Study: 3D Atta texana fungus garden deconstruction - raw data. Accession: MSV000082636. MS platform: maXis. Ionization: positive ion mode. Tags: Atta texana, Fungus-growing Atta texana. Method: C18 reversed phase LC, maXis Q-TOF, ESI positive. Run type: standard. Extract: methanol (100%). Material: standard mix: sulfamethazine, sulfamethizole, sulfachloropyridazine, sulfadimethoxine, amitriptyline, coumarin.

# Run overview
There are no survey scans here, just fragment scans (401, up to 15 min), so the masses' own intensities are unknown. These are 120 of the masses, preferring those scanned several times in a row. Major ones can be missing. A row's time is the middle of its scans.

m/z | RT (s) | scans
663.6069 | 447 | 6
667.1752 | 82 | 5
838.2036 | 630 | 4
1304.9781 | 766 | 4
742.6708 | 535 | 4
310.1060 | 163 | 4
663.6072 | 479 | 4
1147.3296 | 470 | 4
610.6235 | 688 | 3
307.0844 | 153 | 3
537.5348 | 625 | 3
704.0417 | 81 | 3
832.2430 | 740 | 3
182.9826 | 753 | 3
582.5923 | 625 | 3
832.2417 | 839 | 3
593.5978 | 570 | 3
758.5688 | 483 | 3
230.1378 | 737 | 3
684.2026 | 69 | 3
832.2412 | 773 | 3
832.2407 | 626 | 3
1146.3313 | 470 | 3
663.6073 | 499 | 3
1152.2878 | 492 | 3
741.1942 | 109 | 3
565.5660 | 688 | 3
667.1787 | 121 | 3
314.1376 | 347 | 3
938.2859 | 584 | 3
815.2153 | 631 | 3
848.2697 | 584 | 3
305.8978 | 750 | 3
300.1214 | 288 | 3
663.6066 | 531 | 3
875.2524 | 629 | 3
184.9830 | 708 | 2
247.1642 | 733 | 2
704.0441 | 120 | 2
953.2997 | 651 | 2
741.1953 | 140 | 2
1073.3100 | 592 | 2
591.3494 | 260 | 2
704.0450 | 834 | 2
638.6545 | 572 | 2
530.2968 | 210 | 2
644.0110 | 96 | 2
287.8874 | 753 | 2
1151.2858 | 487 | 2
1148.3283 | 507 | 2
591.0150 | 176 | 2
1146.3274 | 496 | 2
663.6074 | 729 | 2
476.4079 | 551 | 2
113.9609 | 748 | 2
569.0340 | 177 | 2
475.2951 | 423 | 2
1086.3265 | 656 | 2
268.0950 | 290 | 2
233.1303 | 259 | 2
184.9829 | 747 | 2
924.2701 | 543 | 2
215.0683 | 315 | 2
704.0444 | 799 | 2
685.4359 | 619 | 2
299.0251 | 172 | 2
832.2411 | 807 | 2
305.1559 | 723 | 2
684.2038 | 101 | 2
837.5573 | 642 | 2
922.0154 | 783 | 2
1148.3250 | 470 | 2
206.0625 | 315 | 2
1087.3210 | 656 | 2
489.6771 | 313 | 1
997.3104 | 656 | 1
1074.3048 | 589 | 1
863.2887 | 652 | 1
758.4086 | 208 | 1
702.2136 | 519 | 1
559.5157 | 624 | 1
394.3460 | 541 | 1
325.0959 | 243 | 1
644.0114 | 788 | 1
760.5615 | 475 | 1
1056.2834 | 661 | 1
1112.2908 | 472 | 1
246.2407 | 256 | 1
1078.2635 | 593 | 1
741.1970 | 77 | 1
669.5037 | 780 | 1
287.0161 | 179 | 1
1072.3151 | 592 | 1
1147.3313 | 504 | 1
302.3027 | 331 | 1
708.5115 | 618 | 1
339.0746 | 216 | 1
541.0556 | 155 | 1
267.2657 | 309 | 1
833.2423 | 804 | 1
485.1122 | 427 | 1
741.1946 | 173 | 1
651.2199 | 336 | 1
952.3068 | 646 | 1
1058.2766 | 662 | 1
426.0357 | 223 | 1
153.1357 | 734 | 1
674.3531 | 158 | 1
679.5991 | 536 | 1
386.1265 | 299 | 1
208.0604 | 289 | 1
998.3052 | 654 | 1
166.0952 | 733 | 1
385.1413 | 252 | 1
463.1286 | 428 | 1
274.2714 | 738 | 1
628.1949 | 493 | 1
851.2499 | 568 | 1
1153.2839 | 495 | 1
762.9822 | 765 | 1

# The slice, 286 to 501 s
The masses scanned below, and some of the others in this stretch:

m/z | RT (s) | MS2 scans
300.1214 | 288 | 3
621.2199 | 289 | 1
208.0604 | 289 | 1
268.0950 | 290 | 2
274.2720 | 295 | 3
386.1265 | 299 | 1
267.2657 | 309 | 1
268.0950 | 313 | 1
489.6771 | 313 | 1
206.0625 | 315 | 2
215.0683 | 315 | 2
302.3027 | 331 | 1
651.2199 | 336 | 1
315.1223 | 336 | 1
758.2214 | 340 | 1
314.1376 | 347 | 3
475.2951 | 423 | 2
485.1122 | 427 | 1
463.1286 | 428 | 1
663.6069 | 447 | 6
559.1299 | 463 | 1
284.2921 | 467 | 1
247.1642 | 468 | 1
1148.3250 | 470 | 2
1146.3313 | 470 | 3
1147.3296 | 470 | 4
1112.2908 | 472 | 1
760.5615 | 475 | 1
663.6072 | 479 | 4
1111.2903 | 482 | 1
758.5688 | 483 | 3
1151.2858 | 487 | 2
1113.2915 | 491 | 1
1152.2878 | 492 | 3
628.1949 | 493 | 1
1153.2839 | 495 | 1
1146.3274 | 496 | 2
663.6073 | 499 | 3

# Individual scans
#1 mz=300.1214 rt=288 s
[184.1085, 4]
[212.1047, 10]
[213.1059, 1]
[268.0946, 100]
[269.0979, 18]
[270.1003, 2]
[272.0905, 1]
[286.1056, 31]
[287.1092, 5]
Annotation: Mass differences fit CH4O to 268.0946.

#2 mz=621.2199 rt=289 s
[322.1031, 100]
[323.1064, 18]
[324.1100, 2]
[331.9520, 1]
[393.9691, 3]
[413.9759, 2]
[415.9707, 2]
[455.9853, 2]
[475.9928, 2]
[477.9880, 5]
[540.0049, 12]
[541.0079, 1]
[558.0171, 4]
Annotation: Tentative composition C34H34N2NaO8+.

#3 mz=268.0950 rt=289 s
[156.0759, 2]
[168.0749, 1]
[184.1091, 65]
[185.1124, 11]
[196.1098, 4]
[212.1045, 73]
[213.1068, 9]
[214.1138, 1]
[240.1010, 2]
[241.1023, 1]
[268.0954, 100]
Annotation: Tentative composition C16H14NO3+. This scan alone may not settle the call. Some main peaks are unassigned, so the spectrum may be mixed.

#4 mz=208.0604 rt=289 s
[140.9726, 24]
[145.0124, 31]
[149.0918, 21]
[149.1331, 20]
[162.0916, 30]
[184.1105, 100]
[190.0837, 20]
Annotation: Unknown.

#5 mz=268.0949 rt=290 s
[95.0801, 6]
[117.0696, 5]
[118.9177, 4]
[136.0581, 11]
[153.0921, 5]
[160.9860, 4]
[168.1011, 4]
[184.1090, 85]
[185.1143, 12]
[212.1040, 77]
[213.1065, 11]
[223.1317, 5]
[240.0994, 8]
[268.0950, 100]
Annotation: Tentative composition C16H14NO3+. This scan alone may not settle the call. Some main peaks are unassigned, so the spectrum may be mixed.

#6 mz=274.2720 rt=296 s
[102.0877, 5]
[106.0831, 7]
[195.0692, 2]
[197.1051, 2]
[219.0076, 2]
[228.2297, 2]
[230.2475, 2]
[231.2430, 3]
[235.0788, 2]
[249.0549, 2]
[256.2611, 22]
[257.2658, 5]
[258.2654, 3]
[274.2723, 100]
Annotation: The ion is C16H36NO2+. This scan alone may not settle the call.

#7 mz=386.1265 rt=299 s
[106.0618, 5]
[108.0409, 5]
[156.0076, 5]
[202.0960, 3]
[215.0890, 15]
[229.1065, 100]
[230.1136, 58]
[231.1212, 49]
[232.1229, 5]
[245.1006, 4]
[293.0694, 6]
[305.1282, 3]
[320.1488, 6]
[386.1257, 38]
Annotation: The ion is C18H20N5O3S+. This scan alone may not settle the call.

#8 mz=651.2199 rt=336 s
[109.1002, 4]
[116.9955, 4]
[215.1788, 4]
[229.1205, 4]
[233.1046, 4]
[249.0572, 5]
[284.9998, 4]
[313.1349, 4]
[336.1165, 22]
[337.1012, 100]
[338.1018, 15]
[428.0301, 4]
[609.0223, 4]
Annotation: The ion is C36H36NaO10+. This scan alone may not settle the call.

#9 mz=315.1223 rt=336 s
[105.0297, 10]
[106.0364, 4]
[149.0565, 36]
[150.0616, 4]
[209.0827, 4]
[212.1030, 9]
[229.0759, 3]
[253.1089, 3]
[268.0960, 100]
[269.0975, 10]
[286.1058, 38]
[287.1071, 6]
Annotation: Tentative composition C18H19O5+. This scan alone may not settle the call. Some main peaks are unassigned, so the spectrum may be mixed.

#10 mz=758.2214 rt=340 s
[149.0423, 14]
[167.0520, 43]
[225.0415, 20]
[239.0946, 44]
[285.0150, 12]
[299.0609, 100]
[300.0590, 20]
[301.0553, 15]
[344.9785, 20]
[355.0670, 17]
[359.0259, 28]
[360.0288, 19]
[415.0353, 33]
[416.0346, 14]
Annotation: Likely siloxane background ion.

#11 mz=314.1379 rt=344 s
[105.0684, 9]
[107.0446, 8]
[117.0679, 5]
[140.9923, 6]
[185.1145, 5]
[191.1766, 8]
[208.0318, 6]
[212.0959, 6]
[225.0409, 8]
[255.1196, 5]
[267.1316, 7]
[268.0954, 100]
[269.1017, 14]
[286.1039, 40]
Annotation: [M+H]+ of C18H19NO4, probably Coumarin 314, CCOC(=O)c1cc2cc3c4c(c2oc1=O)CCCN4CCC3. This scan alone may not settle the call.
Possible structures for C18H19NO4 [M+H]+ (probability): Coumarin 314, CCOC(=O)c1cc2cc3c4c(c2oc1=O)CCCN4CCC3, p=0.74; none of these, p=0.26

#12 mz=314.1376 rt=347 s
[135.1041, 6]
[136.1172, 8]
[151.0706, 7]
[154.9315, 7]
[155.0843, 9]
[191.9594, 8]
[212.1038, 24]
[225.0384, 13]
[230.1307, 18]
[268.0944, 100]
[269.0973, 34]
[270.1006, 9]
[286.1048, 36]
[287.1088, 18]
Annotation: The ion is C18H20NO4+. This scan alone may not settle the call.

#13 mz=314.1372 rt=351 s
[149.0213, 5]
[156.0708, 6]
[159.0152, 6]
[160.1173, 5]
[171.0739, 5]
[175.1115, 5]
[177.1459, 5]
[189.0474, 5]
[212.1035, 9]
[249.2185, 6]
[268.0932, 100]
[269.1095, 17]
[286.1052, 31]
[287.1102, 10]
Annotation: The ion is C18H20NO4+. This scan alone may not settle the call. Some main peaks are unassigned, so the spectrum may be mixed.

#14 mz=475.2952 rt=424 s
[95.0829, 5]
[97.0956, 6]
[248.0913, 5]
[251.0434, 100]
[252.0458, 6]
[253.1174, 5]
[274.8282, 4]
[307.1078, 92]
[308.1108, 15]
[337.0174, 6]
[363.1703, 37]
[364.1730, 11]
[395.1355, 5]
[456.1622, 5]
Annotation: Tentative composition C28H44O4P+. This scan alone may not settle the call.
Possible structures for C28H43O4P [M+H]+ (probability): CC(C)(C)CC(C)(C)c1ccc(OP(=O)(O)Oc2ccc(C(C)(C)CC(C)(C)C)cc2)cc1, p=0.21; bis(4-tert-butylphenyl) 2-ethylhexyl phosphate, CCCCC(CC)COP(=O)(Oc1ccc(C(C)(C)C)cc1)Oc1ccc(C(C)(C)C)cc1, p=0.04; bis(2,4-ditert-butylphenyl) hydrogen phosphate, CC(C)(C)c1ccc(OP(=O)(O)Oc2ccc(C(C)(C)C)cc2C(C)(C)C)c(C(C)(C)C)c1, p=0.04; bis(4-octylphenyl) hydrogen phosphate, CCCCCCCCc1ccc(OP(=O)(O)Oc2ccc(CCCCCCCC)cc2)cc1, p=0.03; none of these, p=0.68

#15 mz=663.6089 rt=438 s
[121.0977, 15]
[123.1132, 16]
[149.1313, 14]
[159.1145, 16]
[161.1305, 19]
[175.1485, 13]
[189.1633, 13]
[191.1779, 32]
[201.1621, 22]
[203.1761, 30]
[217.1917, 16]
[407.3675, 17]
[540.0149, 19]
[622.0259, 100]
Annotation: Tentative composition C46H79O2+. This scan alone may not settle the call. Some main peaks are unassigned, so the spectrum may be mixed.

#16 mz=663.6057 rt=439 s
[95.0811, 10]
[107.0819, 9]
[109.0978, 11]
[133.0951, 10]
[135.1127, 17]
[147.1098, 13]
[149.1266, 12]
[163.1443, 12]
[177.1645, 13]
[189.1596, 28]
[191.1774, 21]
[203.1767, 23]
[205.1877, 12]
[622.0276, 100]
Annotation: Tentative composition C46H79O2+. Some main peaks are unassigned, so the spectrum may be mixed.

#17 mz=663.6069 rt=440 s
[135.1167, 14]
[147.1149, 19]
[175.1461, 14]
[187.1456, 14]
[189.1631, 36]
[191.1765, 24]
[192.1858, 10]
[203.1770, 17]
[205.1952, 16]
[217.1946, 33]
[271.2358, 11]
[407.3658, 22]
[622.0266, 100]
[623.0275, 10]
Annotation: Assigned ions: 407.3658 C30H47+, 217.1946 C16H25+, 189.1631 C14H21+. Tentative composition C46H79O2+. Some main peaks are unassigned, so the spectrum may be mixed.

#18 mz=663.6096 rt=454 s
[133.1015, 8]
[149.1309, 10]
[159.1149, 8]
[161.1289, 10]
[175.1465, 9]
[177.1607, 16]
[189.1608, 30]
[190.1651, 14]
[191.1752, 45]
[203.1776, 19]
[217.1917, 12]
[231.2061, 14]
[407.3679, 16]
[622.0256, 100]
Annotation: Tentative composition C46H79O2+. This scan alone may not settle the call. Some main peaks are unassigned, so the spectrum may be mixed.

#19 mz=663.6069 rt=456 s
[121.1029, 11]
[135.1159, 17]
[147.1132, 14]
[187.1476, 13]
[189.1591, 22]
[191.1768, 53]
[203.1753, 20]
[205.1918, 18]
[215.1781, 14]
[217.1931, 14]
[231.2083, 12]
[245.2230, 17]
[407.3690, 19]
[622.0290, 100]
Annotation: Tentative composition C46H79O2+. This scan alone may not settle the call. Some main peaks are unassigned, so the spectrum may be mixed.

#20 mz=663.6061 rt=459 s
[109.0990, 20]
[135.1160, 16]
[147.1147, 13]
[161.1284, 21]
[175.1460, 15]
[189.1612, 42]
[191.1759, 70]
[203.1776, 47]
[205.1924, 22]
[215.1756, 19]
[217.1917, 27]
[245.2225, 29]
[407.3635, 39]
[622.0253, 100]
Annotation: Tentative composition C46H79O2+. Some main peaks are unassigned, so the spectrum may be mixed.

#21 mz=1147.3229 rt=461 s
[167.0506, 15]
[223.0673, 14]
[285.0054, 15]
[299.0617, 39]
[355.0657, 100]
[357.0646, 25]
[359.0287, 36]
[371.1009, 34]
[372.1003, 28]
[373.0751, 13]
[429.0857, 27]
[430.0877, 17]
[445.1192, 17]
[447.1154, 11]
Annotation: Likely siloxane background ion.

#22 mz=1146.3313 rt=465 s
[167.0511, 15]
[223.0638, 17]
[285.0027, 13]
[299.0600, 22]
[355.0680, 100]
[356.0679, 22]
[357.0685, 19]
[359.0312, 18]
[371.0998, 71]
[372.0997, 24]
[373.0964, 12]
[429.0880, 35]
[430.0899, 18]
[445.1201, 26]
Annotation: Likely siloxane background ion.

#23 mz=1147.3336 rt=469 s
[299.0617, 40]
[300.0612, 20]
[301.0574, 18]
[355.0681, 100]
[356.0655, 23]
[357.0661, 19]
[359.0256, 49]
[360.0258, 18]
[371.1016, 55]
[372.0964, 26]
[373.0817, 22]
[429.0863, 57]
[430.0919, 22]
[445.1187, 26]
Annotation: Likely siloxane background ion.

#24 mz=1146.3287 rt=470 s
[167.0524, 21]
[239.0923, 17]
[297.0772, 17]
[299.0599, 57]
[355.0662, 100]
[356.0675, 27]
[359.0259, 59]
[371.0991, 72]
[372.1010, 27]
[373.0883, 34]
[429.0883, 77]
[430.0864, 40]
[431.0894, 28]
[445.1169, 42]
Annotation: Likely siloxane background ion.

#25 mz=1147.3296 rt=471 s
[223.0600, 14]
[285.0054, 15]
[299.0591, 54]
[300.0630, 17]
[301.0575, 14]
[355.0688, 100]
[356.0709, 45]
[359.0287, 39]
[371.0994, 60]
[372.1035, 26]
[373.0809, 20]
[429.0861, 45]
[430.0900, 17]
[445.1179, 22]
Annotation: Likely siloxane background ion.

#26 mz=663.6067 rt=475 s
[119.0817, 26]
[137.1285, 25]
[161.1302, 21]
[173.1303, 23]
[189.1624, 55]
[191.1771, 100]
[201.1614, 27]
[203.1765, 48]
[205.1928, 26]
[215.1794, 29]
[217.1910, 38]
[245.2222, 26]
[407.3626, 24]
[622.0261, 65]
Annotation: Small ions: 119.0817 C4H11N2O2+.

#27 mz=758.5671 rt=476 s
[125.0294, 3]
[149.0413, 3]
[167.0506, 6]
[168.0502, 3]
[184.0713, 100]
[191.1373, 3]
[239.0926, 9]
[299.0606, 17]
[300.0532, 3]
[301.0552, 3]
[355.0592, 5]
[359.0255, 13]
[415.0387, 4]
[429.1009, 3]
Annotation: The ion is C42H81NO8P+. This scan alone may not settle the call.

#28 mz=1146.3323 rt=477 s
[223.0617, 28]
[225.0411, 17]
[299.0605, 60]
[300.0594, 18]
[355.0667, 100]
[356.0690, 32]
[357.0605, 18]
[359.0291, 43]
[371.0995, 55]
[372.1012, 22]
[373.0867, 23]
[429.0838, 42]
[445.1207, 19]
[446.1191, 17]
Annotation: Likely siloxane background ion.

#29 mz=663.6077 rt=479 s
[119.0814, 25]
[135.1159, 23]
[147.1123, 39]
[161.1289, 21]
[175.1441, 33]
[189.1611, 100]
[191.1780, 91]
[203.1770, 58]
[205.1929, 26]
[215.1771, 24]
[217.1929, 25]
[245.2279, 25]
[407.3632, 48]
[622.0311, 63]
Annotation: Small ions: 147.1123 C6H15N2O2+, 135.1159 C10H15+, 119.0814 C4H11N2O2+.

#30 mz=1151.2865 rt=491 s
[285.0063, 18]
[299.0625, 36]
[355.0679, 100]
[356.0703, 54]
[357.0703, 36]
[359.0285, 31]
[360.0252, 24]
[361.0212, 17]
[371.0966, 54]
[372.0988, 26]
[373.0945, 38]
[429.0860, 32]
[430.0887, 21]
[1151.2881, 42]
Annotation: Likely siloxane background ion.

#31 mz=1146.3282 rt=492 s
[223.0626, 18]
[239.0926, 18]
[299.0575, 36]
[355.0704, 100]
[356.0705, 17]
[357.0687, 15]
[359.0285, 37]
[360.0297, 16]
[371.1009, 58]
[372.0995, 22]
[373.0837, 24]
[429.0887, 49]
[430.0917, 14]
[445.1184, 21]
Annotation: Likely siloxane background ion.

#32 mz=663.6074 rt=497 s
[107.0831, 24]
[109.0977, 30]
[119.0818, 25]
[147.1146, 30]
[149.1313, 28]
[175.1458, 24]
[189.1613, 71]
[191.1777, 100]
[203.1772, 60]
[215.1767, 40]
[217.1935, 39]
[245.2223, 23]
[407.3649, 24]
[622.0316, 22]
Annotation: Tentative composition C46H79O2+. This scan alone may not settle the call. Some main peaks are unassigned, so the spectrum may be mixed.

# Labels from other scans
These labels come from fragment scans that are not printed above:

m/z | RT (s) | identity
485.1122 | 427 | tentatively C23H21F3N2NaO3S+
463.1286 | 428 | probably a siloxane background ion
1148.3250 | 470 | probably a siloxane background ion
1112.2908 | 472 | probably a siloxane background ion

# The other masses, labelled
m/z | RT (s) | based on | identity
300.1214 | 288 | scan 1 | unknown
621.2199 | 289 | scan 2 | tentatively C34H34N2NaO8+
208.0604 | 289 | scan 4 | unknown
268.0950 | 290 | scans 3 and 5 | tentatively C16H14NO3+ (the spectrum may be mixed)
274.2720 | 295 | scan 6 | probably C16H36NO2+
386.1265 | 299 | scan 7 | probably C18H20N5O3S+
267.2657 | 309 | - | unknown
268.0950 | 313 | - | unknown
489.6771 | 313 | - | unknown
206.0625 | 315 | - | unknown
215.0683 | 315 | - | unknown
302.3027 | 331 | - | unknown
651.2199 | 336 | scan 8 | probably C36H36NaO10+
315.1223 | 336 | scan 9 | tentatively C18H19O5+ (the spectrum may be mixed)
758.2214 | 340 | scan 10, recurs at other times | probably a siloxane background ion (perhaps background, or a peak's tail)
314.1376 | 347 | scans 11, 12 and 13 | likely Coumarin 314, C18H19NO4 [M+H]+, usually a lab contaminant
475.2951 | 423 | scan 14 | tentatively C28H44O4P+
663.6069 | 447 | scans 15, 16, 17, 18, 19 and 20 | tentatively C46H79O2+ (the spectrum may be mixed)
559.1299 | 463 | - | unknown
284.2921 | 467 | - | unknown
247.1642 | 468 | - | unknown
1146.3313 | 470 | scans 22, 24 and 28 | probably a siloxane background ion
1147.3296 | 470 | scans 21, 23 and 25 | probably a siloxane background ion
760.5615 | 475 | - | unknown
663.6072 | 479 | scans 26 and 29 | unknown
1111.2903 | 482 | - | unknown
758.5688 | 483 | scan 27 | probably C42H81NO8P+
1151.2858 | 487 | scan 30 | probably a siloxane background ion
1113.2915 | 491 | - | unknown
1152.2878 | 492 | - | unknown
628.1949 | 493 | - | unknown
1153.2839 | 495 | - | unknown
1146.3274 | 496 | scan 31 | probably a siloxane background ion
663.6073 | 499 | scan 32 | tentatively C46H79O2+ (the spectrum may be mixed)